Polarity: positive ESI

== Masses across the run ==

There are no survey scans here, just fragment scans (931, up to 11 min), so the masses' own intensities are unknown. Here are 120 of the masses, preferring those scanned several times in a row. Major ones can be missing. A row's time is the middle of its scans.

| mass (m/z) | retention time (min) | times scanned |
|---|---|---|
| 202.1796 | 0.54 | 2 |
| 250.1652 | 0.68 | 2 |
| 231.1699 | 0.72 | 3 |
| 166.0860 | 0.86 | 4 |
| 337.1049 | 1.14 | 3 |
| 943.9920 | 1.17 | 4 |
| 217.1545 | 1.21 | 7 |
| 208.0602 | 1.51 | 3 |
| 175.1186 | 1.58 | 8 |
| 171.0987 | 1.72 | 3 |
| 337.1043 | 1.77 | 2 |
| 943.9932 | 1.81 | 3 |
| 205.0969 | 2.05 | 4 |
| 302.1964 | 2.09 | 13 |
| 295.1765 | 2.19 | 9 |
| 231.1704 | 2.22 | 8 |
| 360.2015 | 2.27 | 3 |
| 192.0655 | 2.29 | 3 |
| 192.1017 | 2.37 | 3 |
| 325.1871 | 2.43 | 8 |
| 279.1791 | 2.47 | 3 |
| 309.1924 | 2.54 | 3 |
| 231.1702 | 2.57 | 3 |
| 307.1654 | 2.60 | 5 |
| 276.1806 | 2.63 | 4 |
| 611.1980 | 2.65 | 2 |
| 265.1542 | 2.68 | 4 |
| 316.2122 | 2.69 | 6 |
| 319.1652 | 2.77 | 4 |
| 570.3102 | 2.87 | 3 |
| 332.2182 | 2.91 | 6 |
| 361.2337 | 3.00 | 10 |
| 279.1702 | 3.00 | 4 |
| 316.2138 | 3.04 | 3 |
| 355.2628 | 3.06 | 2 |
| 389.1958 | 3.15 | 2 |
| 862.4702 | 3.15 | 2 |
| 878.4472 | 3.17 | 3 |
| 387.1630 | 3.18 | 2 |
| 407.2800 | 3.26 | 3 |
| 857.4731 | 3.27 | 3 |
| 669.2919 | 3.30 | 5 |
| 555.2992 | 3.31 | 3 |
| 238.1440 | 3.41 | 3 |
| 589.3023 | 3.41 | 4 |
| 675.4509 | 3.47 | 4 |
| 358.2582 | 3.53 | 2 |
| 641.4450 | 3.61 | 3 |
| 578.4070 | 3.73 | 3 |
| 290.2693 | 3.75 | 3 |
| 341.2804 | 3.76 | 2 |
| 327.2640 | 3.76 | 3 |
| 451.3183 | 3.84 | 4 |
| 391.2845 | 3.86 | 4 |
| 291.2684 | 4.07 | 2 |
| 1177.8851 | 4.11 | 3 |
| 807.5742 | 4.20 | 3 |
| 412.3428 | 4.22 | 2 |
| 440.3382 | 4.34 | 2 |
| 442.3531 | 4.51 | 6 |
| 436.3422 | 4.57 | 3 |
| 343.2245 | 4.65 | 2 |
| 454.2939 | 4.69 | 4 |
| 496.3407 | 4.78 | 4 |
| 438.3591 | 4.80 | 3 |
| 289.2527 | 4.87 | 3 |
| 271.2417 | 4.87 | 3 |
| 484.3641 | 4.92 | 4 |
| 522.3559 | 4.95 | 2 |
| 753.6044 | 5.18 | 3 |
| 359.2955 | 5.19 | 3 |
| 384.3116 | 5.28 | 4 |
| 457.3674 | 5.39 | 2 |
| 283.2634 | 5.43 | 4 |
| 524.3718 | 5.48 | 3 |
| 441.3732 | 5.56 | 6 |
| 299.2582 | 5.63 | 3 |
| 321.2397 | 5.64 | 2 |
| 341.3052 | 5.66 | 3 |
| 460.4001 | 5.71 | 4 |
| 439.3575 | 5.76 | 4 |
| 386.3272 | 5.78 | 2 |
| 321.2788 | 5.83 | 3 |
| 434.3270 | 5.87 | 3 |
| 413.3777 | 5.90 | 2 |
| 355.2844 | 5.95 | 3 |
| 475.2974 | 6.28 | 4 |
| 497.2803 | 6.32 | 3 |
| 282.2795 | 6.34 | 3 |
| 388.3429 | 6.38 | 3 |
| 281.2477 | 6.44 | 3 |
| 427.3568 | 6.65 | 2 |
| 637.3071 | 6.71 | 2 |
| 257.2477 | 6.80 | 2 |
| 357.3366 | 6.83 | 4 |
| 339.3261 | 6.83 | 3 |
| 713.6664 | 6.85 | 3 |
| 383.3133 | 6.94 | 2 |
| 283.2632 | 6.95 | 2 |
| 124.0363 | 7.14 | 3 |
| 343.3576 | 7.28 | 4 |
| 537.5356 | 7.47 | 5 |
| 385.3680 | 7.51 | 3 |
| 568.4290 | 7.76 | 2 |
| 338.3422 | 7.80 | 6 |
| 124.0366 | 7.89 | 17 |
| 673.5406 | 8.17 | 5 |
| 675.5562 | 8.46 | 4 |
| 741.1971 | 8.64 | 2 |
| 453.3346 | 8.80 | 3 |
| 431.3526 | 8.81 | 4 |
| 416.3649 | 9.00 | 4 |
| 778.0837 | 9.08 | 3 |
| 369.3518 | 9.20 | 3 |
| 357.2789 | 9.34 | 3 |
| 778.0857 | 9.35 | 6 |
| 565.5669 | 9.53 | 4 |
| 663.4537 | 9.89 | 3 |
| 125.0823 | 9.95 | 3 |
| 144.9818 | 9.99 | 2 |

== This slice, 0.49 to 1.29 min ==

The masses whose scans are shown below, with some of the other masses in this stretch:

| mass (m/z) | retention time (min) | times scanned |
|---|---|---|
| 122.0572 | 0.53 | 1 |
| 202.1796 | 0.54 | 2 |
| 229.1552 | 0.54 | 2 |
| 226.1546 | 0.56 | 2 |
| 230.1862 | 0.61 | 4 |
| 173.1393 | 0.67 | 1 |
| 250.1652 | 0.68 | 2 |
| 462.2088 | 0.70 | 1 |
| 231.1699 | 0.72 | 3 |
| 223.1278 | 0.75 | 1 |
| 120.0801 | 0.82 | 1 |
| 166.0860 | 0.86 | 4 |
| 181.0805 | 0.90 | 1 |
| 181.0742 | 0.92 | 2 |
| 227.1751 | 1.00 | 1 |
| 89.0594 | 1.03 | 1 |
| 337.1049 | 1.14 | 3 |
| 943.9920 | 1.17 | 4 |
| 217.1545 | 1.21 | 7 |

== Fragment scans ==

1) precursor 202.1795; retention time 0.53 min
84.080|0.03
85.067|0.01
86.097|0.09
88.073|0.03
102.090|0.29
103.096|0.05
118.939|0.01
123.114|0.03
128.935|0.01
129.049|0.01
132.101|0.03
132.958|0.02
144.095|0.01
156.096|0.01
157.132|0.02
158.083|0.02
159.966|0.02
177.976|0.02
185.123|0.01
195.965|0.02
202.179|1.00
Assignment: Tentative composition C11H24NO2+. This spectrum alone may not be enough to confirm it.

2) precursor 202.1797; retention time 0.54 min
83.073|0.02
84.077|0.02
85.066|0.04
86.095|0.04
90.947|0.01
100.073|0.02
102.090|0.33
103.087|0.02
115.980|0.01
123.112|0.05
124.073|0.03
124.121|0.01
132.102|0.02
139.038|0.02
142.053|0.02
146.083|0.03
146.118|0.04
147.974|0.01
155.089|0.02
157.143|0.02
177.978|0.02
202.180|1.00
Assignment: Tentative composition C11H24NO2+. This spectrum alone may not be enough to confirm it.

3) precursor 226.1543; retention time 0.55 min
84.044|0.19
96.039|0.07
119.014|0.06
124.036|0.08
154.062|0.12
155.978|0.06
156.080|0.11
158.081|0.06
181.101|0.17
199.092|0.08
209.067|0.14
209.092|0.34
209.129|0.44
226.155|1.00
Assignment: Tentative composition C11H20N3O2+. A better scan would help confirm this.

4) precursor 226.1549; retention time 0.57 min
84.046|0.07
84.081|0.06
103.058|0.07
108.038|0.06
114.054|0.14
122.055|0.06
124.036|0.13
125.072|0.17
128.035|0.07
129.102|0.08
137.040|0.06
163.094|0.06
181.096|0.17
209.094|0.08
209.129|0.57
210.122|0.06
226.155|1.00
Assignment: Tentative composition C11H20N3O2+.
Peak assignments:
  84.081: C5H10N+
  114.054: C5H8NO2+
  129.102: C6H13N2O+ (C5H7NO lost)
  181.096: C9H13N2O2+ (C2H7N lost)
  209.129: C11H17N2O2+ (NH3 lost)
  210.122: C10H16N3O2+ (CH4 lost)
  226.155: C11H20N3O2+ (precursor)

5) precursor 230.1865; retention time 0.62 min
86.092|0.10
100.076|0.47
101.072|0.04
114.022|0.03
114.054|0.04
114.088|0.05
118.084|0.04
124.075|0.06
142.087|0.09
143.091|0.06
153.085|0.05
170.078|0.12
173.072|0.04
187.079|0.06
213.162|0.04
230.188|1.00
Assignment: By mass alone: 114.054 C5H8NO2+, 100.076 C5H10NO+. Ranked ion formulas (unconfirmed): C11H24N3O2+ 0.49.

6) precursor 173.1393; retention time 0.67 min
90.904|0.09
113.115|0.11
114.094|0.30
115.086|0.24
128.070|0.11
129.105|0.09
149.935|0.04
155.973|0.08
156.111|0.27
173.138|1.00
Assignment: Losses from the precursor: NH3 to 156.111. By mass alone: 115.086 C5H11N2O+.

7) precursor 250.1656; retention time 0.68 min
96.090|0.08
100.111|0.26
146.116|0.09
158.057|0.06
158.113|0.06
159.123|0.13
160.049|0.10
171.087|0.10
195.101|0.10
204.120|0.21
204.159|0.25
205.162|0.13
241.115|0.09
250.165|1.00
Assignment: Ion formula C11H24NO5+; adduct and structure open. A better scan would help confirm this.

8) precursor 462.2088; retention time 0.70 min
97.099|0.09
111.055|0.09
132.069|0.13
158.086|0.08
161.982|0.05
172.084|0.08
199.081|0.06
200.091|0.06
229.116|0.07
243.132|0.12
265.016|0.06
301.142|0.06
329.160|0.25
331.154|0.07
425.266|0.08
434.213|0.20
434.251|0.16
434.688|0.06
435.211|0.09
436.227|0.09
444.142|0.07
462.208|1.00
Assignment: Losses from the precursor: CO to 434.213. By mass alone: 111.055 C5H7N2O+.

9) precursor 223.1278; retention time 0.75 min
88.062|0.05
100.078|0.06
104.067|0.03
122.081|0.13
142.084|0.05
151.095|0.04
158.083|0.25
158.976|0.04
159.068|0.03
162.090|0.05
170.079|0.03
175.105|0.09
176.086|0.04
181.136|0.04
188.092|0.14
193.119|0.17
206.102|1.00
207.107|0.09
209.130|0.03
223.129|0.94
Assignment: Tentative composition C8H19N2O5+. This spectrum alone may not be enough to confirm it.
Peak assignments:
  122.081: C4H12NO3+
  151.095: C6H15O4+ (C2H4N2O lost)
  188.092: C8H14NO4+ (H2O + NH3 lost)
  206.102: C8H16NO5+ (NH3 lost)
  223.129: C8H19N2O5+ (precursor)

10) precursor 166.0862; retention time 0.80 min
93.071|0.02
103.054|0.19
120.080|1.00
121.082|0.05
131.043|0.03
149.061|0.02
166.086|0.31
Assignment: C9H11NO2, seen as [M+H]+; assigned to Phenylalanine, NC(Cc1ccccc1)C(=O)O. Likely class: Carboxylic acids and derivatives.
Peak assignments:
  103.054: C8H7+ (CH5NO2 lost)
  120.080: C8H10N+ phenylalanine immonium
  166.086: C9H12NO2+ (precursor)
Ranked candidates for C9H11NO2 [M+H]+:
  Phenylalanine, NC(Cc1ccccc1)C(=O)O: 0.93
  other: 0.07

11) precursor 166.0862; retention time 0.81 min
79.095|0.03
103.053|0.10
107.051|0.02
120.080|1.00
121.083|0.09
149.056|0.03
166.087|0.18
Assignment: Likely Phenylalanine, NC(Cc1ccccc1)C(=O)O (C9H11NO2, [M+H]+). Likely class: Carboxylic acids and derivatives. A better scan would help confirm this.
Peak assignments:
  120.080: C8H10N+ phenylalanine immonium
  166.087: C9H12NO2+ (precursor)
Ranked candidates for C9H11NO2 [M+H]+:
  Phenylalanine, NC(Cc1ccccc1)C(=O)O: 0.86
  other: 0.14

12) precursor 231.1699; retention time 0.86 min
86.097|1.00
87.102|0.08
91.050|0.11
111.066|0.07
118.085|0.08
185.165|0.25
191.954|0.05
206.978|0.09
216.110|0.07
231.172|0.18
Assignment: [M+H]+ of C11H22N2O3; a weak lead is H-Ile-Val-OH, CCC(C)C(N)C(=O)NC(C(=O)O)C(C)C or something close to it. Likely class: Carboxylic acids and derivatives.
Peak assignments:
  86.097: C5H12N+
  91.050: C2H7N2O2+
  118.085: C5H12NO2+
  185.165: C10H21N2O+ (CH2O2 lost)
  231.172: C11H23N2O3+ (precursor)
Ranked candidates for C11H22N2O3 [M+H]+:
  H-Ile-Val-OH, CCC(C)C(N)C(=O)NC(C(=O)O)C(C)C: 0.49
  Leucylvaline, CC(C)CC(N)C(=O)NC(C(=O)O)C(C)C: 0.06
  other: 0.45

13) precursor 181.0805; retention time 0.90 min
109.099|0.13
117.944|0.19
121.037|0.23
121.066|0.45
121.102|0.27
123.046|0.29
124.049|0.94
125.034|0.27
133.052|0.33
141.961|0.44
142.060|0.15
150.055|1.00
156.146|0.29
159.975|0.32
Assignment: No confident match or formula.

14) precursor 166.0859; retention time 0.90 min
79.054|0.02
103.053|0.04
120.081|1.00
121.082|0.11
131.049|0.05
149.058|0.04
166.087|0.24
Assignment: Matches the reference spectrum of Phenylalanine. Formula C9H11NO2, ion [M+H]+, structure C(c1ccccc1)C(N)C(=O)O. (Organic acids and derivatives / Carboxylic acids and derivatives).
Peak assignments:
  79.054: C6H7+ (C3H5NO2 lost)
  103.053: C8H7+ (CH5NO2 lost)
  120.081: C8H10N+ (CH2O2 lost)
  131.049: C9H7O+ (H2O + NH3 lost)
  166.087: C9H12NO2+ (precursor)

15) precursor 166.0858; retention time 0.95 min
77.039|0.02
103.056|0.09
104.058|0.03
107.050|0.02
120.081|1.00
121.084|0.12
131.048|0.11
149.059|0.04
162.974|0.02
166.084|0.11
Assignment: Ion formula C9H12NO2+; adduct and structure open. Likely class: Carboxylic acids and derivatives.
Peak assignments:
  120.081: C8H10N+ (CH2O2 lost)
  131.048: C9H7O+ (H2O + NH3 lost)
  166.084: C9H12NO2+ (precursor)

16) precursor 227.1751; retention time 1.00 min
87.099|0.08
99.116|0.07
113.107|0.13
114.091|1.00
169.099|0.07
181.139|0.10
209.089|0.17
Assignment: Tentative composition C12H23N2O2+.
Peak assignments:
  99.116: C7H15+
  113.107: C6H13N2+
  114.091: C6H12NO+

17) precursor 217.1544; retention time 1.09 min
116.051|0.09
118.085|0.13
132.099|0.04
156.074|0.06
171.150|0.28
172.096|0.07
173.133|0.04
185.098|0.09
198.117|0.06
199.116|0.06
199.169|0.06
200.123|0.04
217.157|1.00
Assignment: Losses from the precursor: C2H7N to 172.096, CH2O2 to 171.150. By mass alone: 171.150 C9H19N2O+.

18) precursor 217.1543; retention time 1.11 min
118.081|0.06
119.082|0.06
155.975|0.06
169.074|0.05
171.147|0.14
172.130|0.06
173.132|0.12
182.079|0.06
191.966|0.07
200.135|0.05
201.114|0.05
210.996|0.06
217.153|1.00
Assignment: Tentative composition C10H21N2O3+. A better scan would help confirm this.

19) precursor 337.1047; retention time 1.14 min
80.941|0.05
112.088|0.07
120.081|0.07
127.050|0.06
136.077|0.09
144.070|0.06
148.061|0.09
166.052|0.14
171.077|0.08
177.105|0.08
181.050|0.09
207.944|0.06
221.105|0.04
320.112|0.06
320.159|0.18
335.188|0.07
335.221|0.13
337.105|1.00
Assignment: By mass alone: 148.061 C6H6N5+, 127.050 C5H7N2O2+, 120.081 C8H10N+.

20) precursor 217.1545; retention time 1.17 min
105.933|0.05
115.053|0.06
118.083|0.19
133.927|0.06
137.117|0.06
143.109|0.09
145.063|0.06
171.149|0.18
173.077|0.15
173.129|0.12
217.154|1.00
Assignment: Tentative composition C10H21N2O3+. A better scan would help confirm this.

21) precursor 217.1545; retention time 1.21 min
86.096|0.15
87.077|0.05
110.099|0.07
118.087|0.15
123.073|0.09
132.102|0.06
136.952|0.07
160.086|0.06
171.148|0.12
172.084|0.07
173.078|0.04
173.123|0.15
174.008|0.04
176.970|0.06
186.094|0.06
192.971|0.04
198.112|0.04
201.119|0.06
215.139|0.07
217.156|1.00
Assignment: Tentative composition C10H21N2O3+. A better scan would help confirm this.

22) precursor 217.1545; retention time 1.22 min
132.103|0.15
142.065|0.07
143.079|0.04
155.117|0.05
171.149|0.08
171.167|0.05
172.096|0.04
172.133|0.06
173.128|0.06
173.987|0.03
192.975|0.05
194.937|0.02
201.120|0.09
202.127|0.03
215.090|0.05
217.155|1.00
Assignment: Tentative composition C10H21N2O3+. A better scan would help confirm this.
Peak assignments:
  132.103: C6H14NO2+ (C4H7NO lost)
  155.117: C8H15N2O+ (C2H6O2 lost)
  171.149: C9H19N2O+ (CH2O2 lost)
  172.096: C8H14NO3+ (C2H7N lost)
  172.133: C9H18NO2+ (CH3NO lost)
  173.128: C8H17N2O2+ (C2H4O lost)
  217.155: C10H21N2O3+ (precursor)

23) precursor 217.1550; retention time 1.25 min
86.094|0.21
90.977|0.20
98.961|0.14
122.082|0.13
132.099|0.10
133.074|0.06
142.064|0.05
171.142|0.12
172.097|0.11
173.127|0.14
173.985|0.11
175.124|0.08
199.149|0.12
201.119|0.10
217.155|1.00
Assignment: Tentative composition C10H21N2O3+. A better scan would help confirm this.

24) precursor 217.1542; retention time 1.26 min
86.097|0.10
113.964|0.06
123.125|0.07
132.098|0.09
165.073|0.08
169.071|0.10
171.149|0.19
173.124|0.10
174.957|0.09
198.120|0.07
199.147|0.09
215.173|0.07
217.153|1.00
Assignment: Tentative composition C10H21N2O3+. A better scan would help confirm this.

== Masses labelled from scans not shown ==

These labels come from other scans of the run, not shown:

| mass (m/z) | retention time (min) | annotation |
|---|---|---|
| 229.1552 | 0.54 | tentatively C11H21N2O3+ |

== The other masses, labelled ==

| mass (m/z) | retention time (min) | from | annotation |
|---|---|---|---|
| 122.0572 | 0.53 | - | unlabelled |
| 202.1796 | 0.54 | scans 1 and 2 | tentatively C11H24NO2+ |
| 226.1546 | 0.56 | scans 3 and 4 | tentatively C11H20N3O2+ |
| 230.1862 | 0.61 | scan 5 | unlabelled |
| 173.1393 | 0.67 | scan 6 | unlabelled |
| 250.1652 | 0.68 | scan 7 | probably C11H24NO5+ |
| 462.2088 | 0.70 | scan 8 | unlabelled |
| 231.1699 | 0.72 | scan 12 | tentatively H-Ile-Val-OH or an isomer, C11H22N2O3 [M+H]+ |
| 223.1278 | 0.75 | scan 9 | tentatively C8H19N2O5+ |
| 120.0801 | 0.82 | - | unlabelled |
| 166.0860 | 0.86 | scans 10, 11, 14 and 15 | Phenylalanine, C9H11NO2 [M+H]+ |
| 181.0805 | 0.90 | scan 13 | unlabelled |
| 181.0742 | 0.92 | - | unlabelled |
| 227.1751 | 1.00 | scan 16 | tentatively C12H23N2O2+ |
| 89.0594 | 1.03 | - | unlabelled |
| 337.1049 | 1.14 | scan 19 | unlabelled |
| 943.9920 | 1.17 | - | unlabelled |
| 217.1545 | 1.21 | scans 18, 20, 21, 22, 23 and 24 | tentatively C10H21N2O3+ |